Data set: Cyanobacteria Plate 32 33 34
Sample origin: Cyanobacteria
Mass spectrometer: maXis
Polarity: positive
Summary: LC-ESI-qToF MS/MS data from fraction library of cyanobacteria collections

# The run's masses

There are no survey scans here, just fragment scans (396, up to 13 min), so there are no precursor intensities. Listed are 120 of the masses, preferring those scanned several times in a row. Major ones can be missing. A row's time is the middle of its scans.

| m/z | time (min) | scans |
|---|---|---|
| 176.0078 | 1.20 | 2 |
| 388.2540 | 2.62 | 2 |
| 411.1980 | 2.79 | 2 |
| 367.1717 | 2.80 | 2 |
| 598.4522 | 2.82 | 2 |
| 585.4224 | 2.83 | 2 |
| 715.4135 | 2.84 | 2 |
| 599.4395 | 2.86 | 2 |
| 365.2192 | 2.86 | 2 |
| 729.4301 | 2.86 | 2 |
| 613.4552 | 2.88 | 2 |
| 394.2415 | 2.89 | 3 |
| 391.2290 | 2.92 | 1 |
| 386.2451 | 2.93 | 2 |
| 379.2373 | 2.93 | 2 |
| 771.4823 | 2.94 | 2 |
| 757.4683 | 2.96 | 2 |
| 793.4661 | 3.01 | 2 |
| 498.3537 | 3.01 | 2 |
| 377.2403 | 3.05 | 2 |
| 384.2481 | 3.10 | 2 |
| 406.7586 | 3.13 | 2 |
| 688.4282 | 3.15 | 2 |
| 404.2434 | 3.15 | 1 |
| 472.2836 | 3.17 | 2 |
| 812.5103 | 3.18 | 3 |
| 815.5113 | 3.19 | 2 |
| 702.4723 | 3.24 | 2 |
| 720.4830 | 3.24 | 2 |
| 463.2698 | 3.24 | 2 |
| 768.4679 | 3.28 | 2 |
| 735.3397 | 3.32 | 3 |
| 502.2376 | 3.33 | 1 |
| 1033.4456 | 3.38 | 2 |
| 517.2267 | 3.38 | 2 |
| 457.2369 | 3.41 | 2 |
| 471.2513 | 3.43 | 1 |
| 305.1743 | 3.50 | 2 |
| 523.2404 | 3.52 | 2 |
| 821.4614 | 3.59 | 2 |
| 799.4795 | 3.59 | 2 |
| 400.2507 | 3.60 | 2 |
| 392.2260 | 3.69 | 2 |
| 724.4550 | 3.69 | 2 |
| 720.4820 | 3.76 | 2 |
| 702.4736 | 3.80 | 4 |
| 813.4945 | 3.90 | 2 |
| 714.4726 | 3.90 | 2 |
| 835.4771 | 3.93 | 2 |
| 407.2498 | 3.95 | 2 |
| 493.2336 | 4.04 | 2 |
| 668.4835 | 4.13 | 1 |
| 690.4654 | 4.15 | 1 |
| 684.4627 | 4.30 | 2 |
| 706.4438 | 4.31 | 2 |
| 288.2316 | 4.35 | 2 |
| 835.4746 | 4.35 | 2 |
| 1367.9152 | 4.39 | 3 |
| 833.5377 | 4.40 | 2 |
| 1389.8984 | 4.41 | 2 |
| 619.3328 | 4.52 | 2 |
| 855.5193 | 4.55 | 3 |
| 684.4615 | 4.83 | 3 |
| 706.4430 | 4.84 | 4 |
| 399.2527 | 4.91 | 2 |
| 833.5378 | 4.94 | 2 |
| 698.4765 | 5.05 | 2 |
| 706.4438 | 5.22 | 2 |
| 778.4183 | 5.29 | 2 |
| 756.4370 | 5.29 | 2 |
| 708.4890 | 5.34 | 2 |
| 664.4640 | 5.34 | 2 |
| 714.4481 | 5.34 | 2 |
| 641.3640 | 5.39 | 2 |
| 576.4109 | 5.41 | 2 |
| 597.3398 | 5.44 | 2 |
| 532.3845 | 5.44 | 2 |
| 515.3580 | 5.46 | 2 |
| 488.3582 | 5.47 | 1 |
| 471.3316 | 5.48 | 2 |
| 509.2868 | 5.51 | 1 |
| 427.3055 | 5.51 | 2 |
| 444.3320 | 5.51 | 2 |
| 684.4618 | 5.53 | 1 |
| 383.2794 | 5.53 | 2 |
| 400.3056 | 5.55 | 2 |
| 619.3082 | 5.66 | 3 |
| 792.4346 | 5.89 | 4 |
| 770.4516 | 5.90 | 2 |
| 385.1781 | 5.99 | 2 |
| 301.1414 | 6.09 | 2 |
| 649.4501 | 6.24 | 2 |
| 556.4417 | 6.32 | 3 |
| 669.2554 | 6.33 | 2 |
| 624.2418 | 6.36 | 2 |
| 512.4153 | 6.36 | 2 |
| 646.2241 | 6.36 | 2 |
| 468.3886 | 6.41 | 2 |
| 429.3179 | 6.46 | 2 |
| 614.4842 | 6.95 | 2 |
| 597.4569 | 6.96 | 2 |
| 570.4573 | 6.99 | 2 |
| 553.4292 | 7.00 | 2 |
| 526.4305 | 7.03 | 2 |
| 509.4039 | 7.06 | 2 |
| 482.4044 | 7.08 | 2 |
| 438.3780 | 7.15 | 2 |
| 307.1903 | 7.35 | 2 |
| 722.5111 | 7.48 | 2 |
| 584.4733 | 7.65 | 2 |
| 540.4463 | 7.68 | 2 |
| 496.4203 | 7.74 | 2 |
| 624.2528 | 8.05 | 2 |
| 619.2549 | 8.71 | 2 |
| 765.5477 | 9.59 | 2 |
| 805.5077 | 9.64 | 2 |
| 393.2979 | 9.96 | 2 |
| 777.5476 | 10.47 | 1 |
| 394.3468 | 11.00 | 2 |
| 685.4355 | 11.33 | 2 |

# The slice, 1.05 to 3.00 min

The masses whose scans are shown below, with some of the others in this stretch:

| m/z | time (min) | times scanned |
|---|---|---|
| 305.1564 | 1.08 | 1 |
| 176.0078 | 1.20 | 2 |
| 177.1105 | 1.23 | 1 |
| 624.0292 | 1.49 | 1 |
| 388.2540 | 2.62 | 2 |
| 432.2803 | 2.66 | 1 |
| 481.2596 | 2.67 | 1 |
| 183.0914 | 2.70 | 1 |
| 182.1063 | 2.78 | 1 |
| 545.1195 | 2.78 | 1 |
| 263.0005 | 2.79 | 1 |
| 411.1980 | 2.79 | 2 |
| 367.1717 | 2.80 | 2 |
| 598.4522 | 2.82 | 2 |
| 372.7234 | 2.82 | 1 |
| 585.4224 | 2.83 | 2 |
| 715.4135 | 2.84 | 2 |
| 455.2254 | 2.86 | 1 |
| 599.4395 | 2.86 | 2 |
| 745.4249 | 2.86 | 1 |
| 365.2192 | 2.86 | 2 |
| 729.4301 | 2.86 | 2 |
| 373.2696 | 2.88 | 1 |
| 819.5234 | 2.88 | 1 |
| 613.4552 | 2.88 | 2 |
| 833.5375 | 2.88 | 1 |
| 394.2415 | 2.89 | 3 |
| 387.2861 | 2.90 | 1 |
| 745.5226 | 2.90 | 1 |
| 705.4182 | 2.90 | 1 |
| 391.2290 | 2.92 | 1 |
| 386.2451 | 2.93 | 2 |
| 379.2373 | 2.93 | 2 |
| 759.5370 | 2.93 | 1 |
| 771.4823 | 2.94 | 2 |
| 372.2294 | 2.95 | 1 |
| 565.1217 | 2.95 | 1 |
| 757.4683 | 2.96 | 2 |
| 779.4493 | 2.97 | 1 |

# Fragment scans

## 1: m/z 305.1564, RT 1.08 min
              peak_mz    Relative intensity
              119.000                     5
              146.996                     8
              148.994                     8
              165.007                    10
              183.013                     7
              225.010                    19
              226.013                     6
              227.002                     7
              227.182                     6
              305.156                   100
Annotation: Tentative composition C12H26NaO7+. This ion alone may not settle the call.

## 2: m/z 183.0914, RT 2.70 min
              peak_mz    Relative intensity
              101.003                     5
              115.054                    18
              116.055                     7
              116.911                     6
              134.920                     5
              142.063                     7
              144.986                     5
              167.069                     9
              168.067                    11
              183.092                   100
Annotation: The ion is C12H11N2+.

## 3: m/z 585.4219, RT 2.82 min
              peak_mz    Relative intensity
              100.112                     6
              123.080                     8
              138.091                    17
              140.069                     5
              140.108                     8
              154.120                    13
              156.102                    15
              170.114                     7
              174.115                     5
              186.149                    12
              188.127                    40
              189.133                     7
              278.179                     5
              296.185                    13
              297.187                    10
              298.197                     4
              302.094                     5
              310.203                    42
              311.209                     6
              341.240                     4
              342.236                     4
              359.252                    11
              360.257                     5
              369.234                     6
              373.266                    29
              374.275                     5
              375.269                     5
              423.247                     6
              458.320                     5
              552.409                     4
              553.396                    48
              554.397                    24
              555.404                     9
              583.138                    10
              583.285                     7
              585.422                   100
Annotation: [M+H]+ of C30H56N4O7; a weak lead is CCC(C)C(C(CC(=O)N1CCCC1C(OC)C(C)C(=O)O)OC)N(C)C(=O)C(NC(=O)C(NC)C(C)C)C(C)C or something close to it.
Chance of each structure for C30H56N4O7 [M+H]+:
CCC(C)C(C(CC(=O)N1CCCC1C(OC)C(C)C(=O)O)OC)N(C)C(=O)C(NC(=O)C(NC)C(C)C)C(C)C: 41%
CCC(C)C(C(CC(=O)N1CCCC1C(OC)C(C)C(=O)O)OC)N(C)C(=O)C(NC(=O)C(C)(C)N(C)C)C(C)C: 5%
other: 54%

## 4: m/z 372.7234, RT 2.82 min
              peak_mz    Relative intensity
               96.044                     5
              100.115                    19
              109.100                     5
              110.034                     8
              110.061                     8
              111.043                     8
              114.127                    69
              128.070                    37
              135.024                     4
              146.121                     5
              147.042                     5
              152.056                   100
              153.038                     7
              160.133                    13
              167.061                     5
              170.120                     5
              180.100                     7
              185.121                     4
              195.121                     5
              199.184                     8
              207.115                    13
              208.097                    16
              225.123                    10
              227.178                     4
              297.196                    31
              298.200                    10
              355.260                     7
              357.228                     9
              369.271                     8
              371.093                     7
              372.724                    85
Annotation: Small ions: 114.127 C7H16N+, 110.061 C6H8NO+, 110.034 C4H4N3O+.

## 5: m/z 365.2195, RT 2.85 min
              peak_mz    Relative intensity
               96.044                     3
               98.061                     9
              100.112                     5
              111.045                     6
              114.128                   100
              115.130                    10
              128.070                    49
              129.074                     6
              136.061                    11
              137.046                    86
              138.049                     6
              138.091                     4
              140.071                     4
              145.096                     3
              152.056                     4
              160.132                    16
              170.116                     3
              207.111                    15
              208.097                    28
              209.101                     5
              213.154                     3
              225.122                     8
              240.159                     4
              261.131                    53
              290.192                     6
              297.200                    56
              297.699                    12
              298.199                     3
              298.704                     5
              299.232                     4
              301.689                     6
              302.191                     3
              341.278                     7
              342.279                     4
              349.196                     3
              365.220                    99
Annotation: Small ions: 114.128 C7H16N+, 111.045 C6H7O2+, 98.061 C5H8NO+.

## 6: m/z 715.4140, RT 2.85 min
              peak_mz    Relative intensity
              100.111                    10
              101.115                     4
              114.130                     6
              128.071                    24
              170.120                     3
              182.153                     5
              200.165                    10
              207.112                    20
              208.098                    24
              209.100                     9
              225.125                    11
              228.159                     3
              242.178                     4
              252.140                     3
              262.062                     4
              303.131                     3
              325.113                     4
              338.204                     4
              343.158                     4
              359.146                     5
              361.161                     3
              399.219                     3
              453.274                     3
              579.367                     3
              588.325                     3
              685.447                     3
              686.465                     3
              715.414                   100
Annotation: Small ions: 128.071 C6H10NO2+, 100.111 C6H14N+.

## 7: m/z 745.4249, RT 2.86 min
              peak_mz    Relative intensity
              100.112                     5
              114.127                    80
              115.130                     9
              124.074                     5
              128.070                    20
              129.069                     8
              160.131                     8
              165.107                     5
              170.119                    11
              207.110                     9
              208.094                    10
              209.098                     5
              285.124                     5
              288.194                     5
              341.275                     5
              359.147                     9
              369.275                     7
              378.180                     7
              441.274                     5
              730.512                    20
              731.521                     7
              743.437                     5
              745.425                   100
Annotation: Small ions: 114.127 C7H16N+, 100.112 C6H14N+.

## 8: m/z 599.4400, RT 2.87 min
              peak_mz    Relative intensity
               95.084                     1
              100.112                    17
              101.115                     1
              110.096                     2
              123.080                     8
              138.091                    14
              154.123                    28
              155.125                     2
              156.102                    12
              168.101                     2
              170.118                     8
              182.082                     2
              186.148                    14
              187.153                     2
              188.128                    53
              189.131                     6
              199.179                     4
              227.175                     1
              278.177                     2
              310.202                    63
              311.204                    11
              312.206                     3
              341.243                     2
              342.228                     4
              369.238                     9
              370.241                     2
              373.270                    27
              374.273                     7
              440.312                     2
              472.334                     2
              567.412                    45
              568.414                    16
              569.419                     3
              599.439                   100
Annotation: Likely CCC(C)C(C(CC(=O)N1CCCC1C(OC)C(C)C(=O)O)OC)N(C)C(=O)C(NC(=O)C(C(C)C)N(C)C)C(C)C or a close isomer (C31H58N4O7, [M+H]+).

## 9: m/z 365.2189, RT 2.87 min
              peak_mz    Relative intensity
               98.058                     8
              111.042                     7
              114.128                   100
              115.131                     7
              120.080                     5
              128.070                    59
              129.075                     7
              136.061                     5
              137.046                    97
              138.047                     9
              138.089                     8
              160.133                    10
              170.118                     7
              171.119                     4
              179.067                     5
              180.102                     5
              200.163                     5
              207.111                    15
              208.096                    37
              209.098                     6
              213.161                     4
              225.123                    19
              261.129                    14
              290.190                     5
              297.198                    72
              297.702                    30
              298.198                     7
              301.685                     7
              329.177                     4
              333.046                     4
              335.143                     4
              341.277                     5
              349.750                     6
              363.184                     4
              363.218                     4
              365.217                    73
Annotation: Small ions: 170.118 C9H16NO2+, 114.128 C7H16N+.

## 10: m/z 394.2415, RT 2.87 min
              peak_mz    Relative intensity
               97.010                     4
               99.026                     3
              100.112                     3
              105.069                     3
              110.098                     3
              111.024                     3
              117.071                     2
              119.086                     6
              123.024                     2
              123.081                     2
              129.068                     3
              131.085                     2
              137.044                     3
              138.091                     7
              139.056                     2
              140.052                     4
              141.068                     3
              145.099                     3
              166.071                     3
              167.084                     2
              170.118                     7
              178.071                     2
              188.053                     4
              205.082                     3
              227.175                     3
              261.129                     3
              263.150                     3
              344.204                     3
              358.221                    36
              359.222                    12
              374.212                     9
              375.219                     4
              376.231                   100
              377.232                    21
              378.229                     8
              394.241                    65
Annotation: Tentative composition C22H36NO3S+. A better scan would help confirm this.

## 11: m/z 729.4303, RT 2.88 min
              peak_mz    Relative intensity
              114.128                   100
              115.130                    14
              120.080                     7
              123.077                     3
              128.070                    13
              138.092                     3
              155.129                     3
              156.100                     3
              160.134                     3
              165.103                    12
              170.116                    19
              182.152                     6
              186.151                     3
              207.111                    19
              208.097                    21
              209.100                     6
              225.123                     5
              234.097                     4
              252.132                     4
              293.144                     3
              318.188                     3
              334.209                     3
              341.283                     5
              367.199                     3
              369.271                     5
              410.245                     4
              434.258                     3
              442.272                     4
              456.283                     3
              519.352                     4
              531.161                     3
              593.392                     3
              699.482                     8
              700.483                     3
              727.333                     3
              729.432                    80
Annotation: Small ions: 120.080 C8H10N+, 114.128 C7H16N+.

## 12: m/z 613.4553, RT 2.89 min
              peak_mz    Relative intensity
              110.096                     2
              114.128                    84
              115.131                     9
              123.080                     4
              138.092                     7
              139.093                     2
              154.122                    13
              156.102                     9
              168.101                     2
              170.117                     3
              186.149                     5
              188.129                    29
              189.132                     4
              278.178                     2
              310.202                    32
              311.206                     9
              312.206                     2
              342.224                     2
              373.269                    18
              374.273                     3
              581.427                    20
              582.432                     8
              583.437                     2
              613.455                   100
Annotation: [M+H]+ of C32H60N4O7; a weak lead is CCC(C)C(C(=O)NC(C(=O)N(C)C(C(C)CC)C(CC(=O)N1CCCC1C(OC)C(C)C(=O)O)OC)C(C)C)N(C)C or something close to it.
Chance of each structure for C32H60N4O7 [M+H]+:
CCC(C)C(C(=O)NC(C(=O)N(C)C(C(C)CC)C(CC(=O)N1CCCC1C(OC)C(C)C(=O)O)OC)C(C)C)N(C)C: 31%
other: 69%

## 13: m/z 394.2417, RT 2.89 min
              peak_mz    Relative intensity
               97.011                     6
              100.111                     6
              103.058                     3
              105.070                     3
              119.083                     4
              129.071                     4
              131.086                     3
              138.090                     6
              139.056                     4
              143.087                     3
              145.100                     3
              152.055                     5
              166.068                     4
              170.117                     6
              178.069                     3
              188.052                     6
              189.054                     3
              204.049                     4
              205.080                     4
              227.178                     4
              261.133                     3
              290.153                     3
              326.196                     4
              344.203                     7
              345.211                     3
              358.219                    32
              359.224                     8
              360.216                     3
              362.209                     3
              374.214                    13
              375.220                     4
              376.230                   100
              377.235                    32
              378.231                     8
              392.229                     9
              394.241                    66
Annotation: Tentative composition C22H36NO3S+. A better scan would help confirm this.

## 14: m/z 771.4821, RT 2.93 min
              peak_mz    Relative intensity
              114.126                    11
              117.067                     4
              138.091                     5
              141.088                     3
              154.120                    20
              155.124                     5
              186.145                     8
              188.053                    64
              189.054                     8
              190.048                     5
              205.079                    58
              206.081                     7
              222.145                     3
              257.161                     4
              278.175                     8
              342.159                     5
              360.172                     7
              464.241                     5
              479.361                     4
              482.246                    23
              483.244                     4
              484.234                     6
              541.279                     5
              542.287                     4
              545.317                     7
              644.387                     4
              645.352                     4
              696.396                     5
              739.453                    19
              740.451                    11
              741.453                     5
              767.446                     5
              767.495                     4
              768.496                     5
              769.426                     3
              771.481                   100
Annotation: C41H67N6O6S+; most likely C41H66N6O6S as [M+H]+. No structure assigned. A better scan would help confirm this.
Chance of each structure for C41H66N6O6S [M+H]+:
CCC(C)C(C(CC(=O)N1CCCC1C(CC(=O)NC(Cc1ccccc1)c1nccs1)OC)OC)N(C)C(=O)C(NC(=O)C(C(C)C)N(C)C)C(C)C: 28%
other: 72%

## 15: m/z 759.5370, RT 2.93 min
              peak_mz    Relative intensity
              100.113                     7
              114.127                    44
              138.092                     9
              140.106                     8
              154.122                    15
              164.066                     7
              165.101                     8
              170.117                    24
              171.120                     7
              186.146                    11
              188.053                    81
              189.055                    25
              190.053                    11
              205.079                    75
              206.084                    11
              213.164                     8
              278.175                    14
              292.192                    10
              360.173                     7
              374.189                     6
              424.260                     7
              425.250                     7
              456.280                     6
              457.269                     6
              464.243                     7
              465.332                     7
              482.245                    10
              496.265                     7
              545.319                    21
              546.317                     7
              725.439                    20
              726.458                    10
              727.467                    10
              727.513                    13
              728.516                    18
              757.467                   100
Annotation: Neutral losses: CH4O to 727.513. Small ions: 114.127 C7H16N+, 100.113 C6H14N+.

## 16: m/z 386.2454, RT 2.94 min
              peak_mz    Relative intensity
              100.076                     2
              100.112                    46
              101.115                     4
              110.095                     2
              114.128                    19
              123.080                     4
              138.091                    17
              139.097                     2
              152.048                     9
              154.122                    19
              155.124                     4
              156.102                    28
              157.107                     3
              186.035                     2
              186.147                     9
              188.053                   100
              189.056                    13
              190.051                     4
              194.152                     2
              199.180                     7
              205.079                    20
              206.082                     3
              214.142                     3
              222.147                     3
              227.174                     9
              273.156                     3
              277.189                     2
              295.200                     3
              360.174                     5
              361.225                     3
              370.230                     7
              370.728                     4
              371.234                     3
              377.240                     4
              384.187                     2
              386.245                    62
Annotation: Small ions: 114.128 C7H16N+, 100.112 C6H14N+.

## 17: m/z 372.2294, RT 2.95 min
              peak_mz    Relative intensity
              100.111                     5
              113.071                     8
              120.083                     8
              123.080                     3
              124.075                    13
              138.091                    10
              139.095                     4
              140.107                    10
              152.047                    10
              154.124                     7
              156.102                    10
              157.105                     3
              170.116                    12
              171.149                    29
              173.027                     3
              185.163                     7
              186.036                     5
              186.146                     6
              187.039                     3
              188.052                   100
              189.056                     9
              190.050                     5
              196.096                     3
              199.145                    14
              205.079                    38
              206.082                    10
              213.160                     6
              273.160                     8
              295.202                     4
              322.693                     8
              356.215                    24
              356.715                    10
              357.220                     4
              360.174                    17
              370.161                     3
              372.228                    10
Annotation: Small ions: 154.124 C9H16NO+, 113.071 C5H9N2O+, 100.111 C6H14N+.

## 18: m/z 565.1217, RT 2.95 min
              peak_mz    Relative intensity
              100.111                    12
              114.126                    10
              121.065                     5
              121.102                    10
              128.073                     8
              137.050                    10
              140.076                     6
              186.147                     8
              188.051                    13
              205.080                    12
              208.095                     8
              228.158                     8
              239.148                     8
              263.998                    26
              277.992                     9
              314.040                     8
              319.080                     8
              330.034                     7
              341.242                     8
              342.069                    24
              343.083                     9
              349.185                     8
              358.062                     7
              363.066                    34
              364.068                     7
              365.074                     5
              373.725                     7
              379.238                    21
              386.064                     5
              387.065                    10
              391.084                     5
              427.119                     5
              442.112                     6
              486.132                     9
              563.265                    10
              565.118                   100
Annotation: Small ions: 121.102 C9H13+, 100.111 C6H14N+.

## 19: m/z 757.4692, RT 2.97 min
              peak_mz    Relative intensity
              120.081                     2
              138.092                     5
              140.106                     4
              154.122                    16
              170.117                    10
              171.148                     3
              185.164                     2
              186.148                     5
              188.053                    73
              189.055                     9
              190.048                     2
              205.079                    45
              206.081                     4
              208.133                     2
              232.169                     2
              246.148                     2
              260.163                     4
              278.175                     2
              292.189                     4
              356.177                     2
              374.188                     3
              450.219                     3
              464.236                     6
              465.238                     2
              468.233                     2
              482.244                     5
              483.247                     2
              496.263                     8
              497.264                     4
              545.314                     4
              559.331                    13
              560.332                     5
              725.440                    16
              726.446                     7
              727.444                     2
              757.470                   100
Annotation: C40H65N6O6S+; most likely C40H64N6O6S as [M+H]+. No structure assigned.
Chance of each structure for C40H64N6O6S [M+H]+:
CCC(C)C(C(CC(=O)N1CCCC1C(OC)C(C)C(=O)NC(Cc1ccccc1)c1nccs1)OC)N(C)C(=O)C(NC(=O)C(C)(C)NC)C(C)C: 18%
CCC(C)C(C(CC(=O)N1CCCC1C(OC)C(C)C(=O)NC(Cc1ccccc1)c1nccs1)OC)N(C)C(=O)C(NC(=O)C(C)(C)CN)C(C)C: 7%
CCC(C)C(C(CC(=O)N1CCCC1C(OC)C(C)C(=O)NC(Cc1ccccc1)c1nccs1)OC)N(C)C(=O)C(NC(=O)C(N)C(C)C)C(C)C: 4%
other: 71%

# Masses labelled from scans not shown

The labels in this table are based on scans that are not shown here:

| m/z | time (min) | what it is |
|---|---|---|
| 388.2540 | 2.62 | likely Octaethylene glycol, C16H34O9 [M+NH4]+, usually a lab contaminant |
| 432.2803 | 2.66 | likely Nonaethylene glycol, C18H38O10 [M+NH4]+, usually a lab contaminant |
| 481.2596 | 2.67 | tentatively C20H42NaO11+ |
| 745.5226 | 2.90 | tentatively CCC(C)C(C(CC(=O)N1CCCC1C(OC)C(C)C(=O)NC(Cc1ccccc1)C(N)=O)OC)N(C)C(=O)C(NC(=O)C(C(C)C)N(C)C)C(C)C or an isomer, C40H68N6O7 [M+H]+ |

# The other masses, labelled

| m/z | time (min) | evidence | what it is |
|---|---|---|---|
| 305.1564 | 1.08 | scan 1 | tentatively C12H26NaO7+ |
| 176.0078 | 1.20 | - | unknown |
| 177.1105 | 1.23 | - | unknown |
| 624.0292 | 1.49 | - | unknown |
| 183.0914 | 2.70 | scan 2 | probably C12H11N2+ |
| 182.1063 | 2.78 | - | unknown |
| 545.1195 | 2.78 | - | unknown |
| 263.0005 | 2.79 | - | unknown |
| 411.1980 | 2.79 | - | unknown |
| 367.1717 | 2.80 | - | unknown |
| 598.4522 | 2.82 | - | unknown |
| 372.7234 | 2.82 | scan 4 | unknown |
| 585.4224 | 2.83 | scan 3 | tentatively CCC(C)C(C(CC(=O)N1CCCC1C(OC)C(C)C(=O)O)OC)N(C)C(=O)C(NC(=O)C(NC)C(C)C)C(C)C or an isomer, C30H56N4O7 [M+H]+ |
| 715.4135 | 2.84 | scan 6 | unknown |
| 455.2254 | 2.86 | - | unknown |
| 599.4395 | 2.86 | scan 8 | likely CCC(C)C(C(CC(=O)N1CCCC1C(OC)C(C)C(=O)O)OC)N(C)C(=O)C(NC(=O)C(C(C)C)N(C)C)C(C)C or an isomer, C31H58N4O7 [M+H]+ |
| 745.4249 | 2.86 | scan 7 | unknown |
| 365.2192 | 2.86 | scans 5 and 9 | unknown |
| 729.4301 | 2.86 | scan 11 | unknown |
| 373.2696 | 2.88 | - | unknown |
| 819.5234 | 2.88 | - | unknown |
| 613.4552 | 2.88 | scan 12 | tentatively CCC(C)C(C(=O)NC(C(=O)N(C)C(C(C)CC)C(CC(=O)N1CCCC1C(OC)C(C)C(=O)O)OC)C(C)C)N(C)C or an isomer, C32H60N4O7 [M+H]+ |
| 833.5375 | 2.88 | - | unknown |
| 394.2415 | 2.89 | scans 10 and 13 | tentatively C22H36NO3S+ |
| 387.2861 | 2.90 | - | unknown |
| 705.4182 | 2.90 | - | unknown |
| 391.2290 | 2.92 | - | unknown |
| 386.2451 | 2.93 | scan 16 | unknown |
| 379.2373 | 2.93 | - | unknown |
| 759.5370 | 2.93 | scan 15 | unknown |
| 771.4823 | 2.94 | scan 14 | probably C41H66N6O6S [M+H]+ |
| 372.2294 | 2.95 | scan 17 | unknown |
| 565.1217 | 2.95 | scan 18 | unknown |
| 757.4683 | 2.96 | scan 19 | probably C40H64N6O6S [M+H]+ |
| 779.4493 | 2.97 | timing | probably [M+Na]+ of the molecule that gives 757.4683 (C40H64N6O6S) |

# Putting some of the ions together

- At 2.96 min, 2 masses probably come from one molecule, C40H64N6O6S: 757.4683 [M+H]+ and 779.4493 [M+Na]+.